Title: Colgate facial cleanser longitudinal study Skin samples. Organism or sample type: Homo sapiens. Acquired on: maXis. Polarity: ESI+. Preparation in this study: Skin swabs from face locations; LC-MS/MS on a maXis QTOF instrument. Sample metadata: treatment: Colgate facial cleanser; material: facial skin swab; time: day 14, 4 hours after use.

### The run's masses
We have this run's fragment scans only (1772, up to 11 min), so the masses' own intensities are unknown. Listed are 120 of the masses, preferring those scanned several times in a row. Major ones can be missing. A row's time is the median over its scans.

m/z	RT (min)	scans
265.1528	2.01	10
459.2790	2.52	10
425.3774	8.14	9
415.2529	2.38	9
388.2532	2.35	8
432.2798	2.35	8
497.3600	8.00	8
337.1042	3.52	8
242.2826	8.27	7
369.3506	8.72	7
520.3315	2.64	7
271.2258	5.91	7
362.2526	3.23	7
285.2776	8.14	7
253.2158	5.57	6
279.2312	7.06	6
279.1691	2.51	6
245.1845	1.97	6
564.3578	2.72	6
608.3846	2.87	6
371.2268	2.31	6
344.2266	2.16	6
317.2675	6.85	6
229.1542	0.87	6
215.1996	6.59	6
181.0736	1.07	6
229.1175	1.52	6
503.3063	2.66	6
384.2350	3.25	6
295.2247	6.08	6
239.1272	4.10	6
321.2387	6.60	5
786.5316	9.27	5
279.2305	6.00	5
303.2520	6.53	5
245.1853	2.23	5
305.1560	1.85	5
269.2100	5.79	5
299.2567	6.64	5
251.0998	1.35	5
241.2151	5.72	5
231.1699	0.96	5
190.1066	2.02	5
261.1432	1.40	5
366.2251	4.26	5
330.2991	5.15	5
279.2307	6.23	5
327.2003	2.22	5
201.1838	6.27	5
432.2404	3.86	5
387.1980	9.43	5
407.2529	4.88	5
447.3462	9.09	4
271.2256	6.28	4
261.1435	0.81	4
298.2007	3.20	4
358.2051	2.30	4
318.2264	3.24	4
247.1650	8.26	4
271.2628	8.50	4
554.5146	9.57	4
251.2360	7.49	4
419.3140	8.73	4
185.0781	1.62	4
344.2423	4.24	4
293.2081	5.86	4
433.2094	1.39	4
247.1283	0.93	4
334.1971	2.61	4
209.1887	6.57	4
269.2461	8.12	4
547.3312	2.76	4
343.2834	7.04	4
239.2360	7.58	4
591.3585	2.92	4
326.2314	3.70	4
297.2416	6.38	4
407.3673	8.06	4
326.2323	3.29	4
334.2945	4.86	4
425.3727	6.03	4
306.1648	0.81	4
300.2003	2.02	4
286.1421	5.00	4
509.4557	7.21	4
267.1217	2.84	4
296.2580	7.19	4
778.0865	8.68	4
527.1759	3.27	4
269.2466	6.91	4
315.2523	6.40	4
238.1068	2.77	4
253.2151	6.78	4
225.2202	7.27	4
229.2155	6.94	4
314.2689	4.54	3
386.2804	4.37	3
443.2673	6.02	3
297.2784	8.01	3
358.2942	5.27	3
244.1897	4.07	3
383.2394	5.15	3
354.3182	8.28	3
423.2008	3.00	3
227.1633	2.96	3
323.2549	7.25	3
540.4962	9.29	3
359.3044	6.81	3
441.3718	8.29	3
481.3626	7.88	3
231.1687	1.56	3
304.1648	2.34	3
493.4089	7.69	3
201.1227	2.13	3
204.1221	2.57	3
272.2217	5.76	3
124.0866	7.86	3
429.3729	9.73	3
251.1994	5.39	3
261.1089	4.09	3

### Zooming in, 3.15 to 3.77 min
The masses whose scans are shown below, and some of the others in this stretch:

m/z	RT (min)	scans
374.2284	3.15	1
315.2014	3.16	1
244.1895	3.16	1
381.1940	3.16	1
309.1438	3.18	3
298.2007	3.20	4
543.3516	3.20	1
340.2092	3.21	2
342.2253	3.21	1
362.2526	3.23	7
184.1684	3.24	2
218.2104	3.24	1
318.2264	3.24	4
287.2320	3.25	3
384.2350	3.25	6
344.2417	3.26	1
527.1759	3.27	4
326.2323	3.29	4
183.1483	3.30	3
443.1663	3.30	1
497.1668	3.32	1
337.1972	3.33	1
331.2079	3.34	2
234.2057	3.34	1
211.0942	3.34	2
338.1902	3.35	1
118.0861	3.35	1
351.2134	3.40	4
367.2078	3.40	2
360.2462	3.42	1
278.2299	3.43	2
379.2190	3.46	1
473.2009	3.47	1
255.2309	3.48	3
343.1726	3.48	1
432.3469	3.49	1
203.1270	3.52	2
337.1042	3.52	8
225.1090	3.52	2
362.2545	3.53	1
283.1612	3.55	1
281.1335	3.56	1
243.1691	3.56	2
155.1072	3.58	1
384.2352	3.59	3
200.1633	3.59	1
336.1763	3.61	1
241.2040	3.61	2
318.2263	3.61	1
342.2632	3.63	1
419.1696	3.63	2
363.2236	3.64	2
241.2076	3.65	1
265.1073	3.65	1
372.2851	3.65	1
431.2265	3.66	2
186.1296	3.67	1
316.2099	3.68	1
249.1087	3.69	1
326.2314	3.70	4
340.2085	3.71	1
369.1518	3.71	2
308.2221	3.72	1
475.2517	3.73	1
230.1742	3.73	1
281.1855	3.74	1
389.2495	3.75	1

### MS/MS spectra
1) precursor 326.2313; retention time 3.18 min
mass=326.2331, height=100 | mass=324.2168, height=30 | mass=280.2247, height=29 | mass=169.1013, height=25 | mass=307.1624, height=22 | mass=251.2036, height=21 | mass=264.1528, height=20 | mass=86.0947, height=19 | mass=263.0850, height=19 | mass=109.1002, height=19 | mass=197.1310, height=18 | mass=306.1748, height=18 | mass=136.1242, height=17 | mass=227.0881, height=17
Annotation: Tentative composition C18H32NO4+.

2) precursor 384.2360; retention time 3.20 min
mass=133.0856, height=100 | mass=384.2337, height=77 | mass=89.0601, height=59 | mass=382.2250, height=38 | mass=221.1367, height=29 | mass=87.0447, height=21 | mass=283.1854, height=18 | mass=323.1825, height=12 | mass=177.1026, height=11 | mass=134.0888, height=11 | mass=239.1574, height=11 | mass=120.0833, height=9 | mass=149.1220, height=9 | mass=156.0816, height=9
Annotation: Tentative composition C18H35NNaO6+. Another ion of the same compound would help confirm this. Estimated probability 0.80.
Peaks: 87.0447 C4H7O2+; 89.0601 C4H9O2+; 133.0856 C6H13O3+; 156.0816 C11H10N+; 221.1367 C10H21O5+; 283.1854 C14H28NaO4+; 323.1825 C16H28NaO5+ loss of C2H7NO; 384.2337 C18H35NNaO6+ precursor

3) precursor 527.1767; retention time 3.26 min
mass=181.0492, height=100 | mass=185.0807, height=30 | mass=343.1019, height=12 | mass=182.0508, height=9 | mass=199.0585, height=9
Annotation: [M+H]+ of C24H30O13; a weak lead is COc1cc(C(=O)OCC2OC(Oc3cc(OC)c(OC)c(OC)c3)C(O)C(O)C2O)cc(OC)c1O or something close to it. Estimated probability 0.53. Class: Tannins.
Peaks: 181.0492 C9H9O4+; 185.0807 C9H13O4+; 199.0585 C9H11O5+; 343.1019 C15H19O9+
Ranked candidates for C24H30O13 [M+H]+: COc1cc(C(=O)OCC2OC(Oc3cc(OC)c(OC)c(OC)c3)C(O)C(O)C2O)cc(OC)c1O, p=0.12; COc1cc(OC)c(OC2OC(COC(=O)c3cc(OC)c(O)c(OC)c3)C(O)C(O)C2O)c(OC)c1 (in silico), p=0.04; other, p=0.84

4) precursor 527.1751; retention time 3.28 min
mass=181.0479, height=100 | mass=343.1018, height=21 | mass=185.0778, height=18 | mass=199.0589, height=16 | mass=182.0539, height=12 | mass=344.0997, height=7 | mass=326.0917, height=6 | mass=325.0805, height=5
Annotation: [M+H]+ of C24H30O13; a weak lead is COc1cc(C(=O)OCC2OC(Oc3cc(OC)c(OC)c(OC)c3)C(O)C(O)C2O)cc(OC)c1O or something close to it. Estimated probability 0.52. Class: Tannins.
Peaks: 181.0479 C9H9O4+; 199.0589 C9H11O5+; 343.1018 C15H19O9+
Ranked candidates for C24H30O13 [M+H]+: COc1cc(C(=O)OCC2OC(Oc3cc(OC)c(OC)c(OC)c3)C(O)C(O)C2O)cc(OC)c1O, p=0.12; COc1cc(OC)c(OC2OC(COC(=O)c3cc(OC)c(O)c(OC)c3)C(O)C(O)C2O)c(OC)c1 (in silico), p=0.04; other, p=0.84

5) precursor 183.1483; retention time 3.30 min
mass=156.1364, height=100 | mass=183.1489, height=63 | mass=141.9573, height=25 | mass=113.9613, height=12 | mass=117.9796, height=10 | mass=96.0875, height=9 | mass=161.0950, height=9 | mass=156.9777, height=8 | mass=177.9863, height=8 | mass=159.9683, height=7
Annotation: Composition C10H19N2O+; not identified further. This scan alone may not settle the call. Some main peaks are unassigned, so the spectrum may be mixed.

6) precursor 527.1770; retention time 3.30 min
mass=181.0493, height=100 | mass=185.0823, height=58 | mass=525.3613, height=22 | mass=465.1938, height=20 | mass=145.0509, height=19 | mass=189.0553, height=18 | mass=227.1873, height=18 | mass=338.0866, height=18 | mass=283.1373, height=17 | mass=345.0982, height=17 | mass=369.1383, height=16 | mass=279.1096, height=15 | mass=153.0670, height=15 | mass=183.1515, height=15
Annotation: Composition C24H31O13+; not identified further. This scan alone may not settle the call.

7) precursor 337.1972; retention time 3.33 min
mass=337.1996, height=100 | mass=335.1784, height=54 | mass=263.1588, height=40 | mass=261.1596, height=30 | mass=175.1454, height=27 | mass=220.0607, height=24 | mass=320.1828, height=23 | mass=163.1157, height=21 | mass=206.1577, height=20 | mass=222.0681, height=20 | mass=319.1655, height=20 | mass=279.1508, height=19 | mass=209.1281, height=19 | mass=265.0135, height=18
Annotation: Precursor loses C6H10O5 to 175.1454.

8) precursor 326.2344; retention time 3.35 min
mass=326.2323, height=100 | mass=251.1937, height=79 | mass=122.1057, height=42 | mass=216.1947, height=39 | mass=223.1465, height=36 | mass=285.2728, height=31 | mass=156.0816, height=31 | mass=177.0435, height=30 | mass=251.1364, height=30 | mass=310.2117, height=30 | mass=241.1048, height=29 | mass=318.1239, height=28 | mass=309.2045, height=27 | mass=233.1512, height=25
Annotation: Tentative composition C18H32NO4+. This scan alone may not settle the call. Some main peaks are unassigned, so the spectrum may be mixed.

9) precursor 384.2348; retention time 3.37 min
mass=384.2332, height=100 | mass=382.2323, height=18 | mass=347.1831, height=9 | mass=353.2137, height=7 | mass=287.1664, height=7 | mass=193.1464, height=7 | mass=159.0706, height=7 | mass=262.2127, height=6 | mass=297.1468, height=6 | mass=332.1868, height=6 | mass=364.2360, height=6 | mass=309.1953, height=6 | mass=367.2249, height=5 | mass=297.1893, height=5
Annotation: Tentative composition C18H35NNaO6+. Another ion of the same compound would help confirm this.

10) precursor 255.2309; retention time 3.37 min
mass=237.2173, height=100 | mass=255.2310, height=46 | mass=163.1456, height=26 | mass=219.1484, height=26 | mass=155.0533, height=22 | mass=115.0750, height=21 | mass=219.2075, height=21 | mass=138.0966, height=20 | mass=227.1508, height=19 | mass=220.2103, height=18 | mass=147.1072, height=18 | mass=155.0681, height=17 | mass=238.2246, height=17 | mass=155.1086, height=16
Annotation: Ion C16H31O2+, likely [M+H]+ of C16H30O2; structure open. Some main peaks are unassigned, so the spectrum may be mixed.

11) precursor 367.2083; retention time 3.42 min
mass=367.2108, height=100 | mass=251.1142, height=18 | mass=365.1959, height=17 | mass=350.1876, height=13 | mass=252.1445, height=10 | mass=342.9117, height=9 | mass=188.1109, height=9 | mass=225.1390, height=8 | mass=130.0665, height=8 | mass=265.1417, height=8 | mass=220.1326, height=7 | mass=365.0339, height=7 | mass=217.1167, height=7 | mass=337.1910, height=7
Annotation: Tentative composition C18H32NaO6+. This scan alone may not settle the call.

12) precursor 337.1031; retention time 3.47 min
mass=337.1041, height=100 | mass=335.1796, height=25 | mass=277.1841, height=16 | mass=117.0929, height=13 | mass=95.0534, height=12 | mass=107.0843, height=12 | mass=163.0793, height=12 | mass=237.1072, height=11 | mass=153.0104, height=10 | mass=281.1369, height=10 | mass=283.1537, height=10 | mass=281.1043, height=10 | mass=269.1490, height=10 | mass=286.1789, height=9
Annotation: Composition C18H18NaO5+; not identified further. Another ion of the same compound would help confirm this.

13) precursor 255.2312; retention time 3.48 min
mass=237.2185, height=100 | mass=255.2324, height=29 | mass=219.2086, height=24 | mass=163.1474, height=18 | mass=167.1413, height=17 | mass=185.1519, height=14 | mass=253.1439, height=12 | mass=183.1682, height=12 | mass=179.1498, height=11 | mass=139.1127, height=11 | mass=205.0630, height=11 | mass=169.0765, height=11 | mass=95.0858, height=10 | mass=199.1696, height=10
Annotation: Ion C16H31O2+, likely [M+H]+ of C16H30O2; structure open.

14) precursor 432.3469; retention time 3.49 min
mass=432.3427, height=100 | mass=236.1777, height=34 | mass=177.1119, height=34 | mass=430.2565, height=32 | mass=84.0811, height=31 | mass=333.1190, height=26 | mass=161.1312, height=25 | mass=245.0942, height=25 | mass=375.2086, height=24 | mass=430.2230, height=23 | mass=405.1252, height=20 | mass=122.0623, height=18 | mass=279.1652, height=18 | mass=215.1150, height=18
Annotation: Tentative composition C27H46NO3+. Some main peaks are unassigned, so the spectrum may be mixed.

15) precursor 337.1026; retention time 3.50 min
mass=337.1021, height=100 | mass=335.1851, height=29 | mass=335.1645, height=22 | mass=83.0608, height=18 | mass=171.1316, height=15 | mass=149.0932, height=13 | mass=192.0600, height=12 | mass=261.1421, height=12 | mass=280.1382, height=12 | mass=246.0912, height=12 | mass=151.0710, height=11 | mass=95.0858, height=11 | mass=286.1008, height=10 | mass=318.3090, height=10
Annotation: Tentative composition C18H18NaO5+. Another ion of the same compound would help confirm this.

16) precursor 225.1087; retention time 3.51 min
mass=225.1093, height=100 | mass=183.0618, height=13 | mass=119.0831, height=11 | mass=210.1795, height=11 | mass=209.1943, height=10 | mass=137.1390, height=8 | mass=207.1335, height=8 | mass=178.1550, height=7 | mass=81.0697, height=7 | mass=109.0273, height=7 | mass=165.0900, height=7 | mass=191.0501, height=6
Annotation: Tentative composition C10H18NaO4+.

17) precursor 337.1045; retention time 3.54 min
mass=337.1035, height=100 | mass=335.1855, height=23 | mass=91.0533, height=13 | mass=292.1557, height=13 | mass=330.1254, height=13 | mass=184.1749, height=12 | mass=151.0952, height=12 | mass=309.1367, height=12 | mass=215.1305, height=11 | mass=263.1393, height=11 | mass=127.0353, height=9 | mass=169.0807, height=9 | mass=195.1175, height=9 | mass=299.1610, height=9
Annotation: Tentative composition C18H18NaO5+. Another ion of the same compound would help confirm this.

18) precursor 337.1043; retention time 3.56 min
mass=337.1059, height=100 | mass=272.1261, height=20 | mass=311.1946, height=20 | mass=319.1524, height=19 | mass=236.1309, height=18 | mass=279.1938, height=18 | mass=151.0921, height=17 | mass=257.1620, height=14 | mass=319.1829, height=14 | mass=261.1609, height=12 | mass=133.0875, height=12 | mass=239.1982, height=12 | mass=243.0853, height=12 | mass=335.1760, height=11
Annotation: Tentative composition C18H18NaO5+. Another ion of the same compound would help confirm this. Some main peaks are unassigned, so the spectrum may be mixed.

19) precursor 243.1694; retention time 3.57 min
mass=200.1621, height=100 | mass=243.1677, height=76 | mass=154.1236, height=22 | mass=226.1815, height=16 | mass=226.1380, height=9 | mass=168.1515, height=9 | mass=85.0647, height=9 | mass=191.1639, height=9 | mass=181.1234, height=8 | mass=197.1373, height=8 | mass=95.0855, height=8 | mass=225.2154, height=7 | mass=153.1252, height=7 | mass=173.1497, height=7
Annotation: Tentative composition C12H23N2O3+. This scan alone may not settle the call.

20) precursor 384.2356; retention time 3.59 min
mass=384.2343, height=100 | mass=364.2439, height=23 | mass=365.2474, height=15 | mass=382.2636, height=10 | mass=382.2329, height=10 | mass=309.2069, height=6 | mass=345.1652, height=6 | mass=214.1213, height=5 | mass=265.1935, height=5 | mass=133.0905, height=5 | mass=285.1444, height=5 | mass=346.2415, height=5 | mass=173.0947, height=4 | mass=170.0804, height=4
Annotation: Tentative composition C18H35NNaO6+. Another ion of the same compound would help confirm this.

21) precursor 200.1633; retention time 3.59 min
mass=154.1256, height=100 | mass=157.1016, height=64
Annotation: Tentative composition C11H22NO2+. This scan alone may not settle the call.

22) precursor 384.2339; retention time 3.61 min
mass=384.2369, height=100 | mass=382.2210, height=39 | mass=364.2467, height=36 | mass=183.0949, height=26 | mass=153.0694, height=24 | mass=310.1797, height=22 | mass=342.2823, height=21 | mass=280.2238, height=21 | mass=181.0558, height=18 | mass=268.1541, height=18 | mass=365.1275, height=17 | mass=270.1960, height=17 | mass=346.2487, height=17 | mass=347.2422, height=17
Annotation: Tentative composition C18H35NNaO6+. Another ion of the same compound would help confirm this.

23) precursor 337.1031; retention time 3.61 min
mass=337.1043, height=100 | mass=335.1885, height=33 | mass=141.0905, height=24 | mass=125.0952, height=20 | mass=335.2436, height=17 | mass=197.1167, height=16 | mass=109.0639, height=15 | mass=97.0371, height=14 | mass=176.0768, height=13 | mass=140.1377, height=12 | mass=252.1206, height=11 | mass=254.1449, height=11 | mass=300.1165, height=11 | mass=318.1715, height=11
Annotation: Composition C18H18NaO5+; not identified further. Another ion of the same compound would help confirm this.

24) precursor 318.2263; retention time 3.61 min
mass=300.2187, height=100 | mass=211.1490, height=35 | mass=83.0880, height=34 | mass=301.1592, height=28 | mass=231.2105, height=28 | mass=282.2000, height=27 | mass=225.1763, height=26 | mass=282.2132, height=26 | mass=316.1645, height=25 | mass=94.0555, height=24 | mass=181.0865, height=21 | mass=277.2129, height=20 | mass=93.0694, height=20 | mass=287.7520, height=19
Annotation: Tentative composition C16H32NO5+. Some main peaks are unassigned, so the spectrum may be mixed.

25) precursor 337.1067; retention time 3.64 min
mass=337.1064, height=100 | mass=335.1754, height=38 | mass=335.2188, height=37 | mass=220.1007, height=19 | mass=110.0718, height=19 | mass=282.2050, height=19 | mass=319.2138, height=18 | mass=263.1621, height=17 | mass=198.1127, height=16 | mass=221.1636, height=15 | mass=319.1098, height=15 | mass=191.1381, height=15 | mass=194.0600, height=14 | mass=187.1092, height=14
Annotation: Tentative composition C18H18NaO5+. Another ion of the same compound would help confirm this. Some main peaks are unassigned, so the spectrum may be mixed.

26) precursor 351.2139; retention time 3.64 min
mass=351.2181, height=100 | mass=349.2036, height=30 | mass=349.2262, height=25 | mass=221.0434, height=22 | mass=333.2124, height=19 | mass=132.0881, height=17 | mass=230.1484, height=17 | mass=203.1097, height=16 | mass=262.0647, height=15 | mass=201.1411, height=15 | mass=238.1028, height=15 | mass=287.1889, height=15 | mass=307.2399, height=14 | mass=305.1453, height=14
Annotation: Composition C20H31O5+; not identified further. This scan alone may not settle the call.

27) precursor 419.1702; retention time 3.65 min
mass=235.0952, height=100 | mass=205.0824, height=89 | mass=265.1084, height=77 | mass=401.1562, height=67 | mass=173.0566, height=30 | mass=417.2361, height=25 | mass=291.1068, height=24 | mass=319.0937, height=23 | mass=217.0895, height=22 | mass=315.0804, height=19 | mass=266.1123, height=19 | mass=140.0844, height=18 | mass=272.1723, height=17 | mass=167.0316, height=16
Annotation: Ion C22H27O8+, likely [M+H]+ of C22H26O8; structure open.

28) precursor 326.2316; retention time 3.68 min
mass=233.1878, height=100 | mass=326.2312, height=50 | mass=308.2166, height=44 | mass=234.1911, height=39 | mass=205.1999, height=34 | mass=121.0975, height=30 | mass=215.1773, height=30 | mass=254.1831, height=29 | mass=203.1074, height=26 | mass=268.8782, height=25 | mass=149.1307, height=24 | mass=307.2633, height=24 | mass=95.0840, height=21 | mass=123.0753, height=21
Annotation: Composition C18H32NO4+; not identified further. Some main peaks are unassigned, so the spectrum may be mixed.

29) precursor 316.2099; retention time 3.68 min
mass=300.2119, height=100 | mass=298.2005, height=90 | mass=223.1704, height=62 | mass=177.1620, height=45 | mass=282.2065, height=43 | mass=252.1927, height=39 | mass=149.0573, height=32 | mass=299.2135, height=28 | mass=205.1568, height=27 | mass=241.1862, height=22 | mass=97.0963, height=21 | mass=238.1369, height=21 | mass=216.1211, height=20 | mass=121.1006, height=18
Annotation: Tentative composition C16H30NO5+.

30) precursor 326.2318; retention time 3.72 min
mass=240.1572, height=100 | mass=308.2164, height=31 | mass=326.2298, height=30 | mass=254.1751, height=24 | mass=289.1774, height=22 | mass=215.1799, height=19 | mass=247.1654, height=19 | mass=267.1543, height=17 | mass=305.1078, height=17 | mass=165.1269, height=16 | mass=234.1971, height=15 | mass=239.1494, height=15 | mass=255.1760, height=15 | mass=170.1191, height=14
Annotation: Tentative composition C18H32NO4+.

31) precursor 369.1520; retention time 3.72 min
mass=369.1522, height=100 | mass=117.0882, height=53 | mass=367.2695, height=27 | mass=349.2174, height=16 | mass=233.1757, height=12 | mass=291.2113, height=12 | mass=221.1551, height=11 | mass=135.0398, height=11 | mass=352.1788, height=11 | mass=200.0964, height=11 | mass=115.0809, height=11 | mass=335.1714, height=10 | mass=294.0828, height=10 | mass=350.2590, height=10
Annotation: Tentative composition C16H26NaO8+. Another ion of the same compound would help confirm this. Some main peaks are unassigned, so the spectrum may be mixed.

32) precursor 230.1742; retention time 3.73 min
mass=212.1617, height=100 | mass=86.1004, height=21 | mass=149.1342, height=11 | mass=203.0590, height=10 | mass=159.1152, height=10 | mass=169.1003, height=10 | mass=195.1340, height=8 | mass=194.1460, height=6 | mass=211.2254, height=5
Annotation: Tentative composition C12H24NO3+.

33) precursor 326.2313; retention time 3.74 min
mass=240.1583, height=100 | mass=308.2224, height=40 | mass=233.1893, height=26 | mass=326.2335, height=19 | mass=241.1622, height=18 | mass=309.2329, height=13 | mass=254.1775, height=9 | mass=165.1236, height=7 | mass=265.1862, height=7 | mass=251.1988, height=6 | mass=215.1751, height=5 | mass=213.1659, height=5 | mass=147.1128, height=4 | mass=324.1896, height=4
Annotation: Tentative composition C18H32NO4+. This scan alone may not settle the call. Estimated probability 0.82.
Peaks: 233.1893 C16H25O+ loss of C2H7NO3; 240.1583 C13H22NO3+ loss of C5H10O; 251.1988 C16H27O2+ loss of C2H5NO2; 308.2224 C18H30NO3+ loss of H2O; 326.2335 C18H32NO4+ precursor

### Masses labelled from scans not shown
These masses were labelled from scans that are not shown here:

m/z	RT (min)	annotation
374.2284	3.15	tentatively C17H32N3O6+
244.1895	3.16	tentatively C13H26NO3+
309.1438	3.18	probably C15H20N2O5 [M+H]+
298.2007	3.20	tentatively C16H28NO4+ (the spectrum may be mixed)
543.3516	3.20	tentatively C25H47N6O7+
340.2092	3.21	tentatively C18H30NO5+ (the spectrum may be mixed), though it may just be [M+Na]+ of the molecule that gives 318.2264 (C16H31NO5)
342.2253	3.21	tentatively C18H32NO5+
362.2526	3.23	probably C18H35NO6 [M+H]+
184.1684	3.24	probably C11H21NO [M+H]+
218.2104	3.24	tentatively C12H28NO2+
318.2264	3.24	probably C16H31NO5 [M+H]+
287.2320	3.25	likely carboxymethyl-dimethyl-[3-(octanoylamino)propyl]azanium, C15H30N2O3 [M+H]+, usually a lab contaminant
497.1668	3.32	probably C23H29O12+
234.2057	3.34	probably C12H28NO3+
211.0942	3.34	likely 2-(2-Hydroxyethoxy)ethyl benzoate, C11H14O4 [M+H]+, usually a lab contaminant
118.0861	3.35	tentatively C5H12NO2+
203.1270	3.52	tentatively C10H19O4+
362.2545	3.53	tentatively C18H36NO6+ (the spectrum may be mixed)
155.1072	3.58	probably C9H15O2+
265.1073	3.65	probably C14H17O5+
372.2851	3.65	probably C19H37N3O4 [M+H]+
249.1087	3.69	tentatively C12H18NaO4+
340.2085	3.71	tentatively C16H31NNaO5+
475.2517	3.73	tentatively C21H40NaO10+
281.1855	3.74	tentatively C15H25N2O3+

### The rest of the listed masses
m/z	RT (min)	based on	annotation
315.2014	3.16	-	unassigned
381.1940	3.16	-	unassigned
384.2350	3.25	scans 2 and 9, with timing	probably [M+Na]+ of the molecule that gives 362.2526 (C18H35NO6)
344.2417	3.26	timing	probably [M+H-H2O]+ of the molecule that gives 362.2526 (C18H35NO6)
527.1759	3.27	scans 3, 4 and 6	tentatively COc1cc(C(=O)OCC2OC(Oc3cc(OC)c(OC)c(OC)c3)C(O)C(O)C2O)cc(OC)c1O or an isomer, C24H30O13 [M+H]+
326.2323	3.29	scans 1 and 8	tentatively C18H32NO4+
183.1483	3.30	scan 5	probably C10H19N2O+ (the spectrum may be mixed)
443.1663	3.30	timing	probably [2M+Na]+ of the molecule that gives 211.0942 (likely 2-(2-Hydroxyethoxy)ethyl benzoate), usually a lab contaminant
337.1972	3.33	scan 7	unassigned
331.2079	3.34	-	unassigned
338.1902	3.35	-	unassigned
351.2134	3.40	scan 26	probably C20H31O5+
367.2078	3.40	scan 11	tentatively C18H32NaO6+
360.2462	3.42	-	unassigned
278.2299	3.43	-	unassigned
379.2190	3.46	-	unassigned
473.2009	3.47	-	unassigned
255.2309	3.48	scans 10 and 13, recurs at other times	probably C16H30O2 [M+H]+ (the spectrum may be mixed) (perhaps background, or a peak's tail)
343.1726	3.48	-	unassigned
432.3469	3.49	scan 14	tentatively C27H46NO3+ (the spectrum may be mixed)
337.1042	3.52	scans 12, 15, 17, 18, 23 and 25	probably C18H18NaO5+
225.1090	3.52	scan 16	tentatively C10H18NaO4+
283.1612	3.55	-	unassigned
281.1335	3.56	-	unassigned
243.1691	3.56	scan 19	tentatively C12H23N2O3+
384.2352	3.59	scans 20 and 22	tentatively C18H35NNaO6+
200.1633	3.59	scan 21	tentatively C11H22NO2+
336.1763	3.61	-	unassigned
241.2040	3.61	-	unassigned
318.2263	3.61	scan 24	tentatively C16H32NO5+ (the spectrum may be mixed)
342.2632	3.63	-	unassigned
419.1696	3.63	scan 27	probably C22H26O8 [M+H]+
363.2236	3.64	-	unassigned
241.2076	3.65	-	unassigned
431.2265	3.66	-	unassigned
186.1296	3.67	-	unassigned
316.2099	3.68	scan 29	tentatively C16H30NO5+
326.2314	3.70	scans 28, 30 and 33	probably C18H32NO4+ (the spectrum may be mixed)
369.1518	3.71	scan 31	tentatively C16H26NaO8+ (the spectrum may be mixed)
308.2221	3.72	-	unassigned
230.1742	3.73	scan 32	tentatively C12H24NO3+
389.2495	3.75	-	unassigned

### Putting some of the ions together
- At 3.23 min, 3 masses probably come from one molecule, C18H35NO6: 362.2526 [M+H]+, 384.2350 [M+Na]+ and 344.2417 [M+H-H2O]+.
- At 3.34 min, 2 masses probably come from one molecule, likely 2-(2-Hydroxyethoxy)ethyl benzoate (C11H14O4), usually a lab contaminant: 211.0942 [M+H]+ and 443.1663 [2M+Na]+.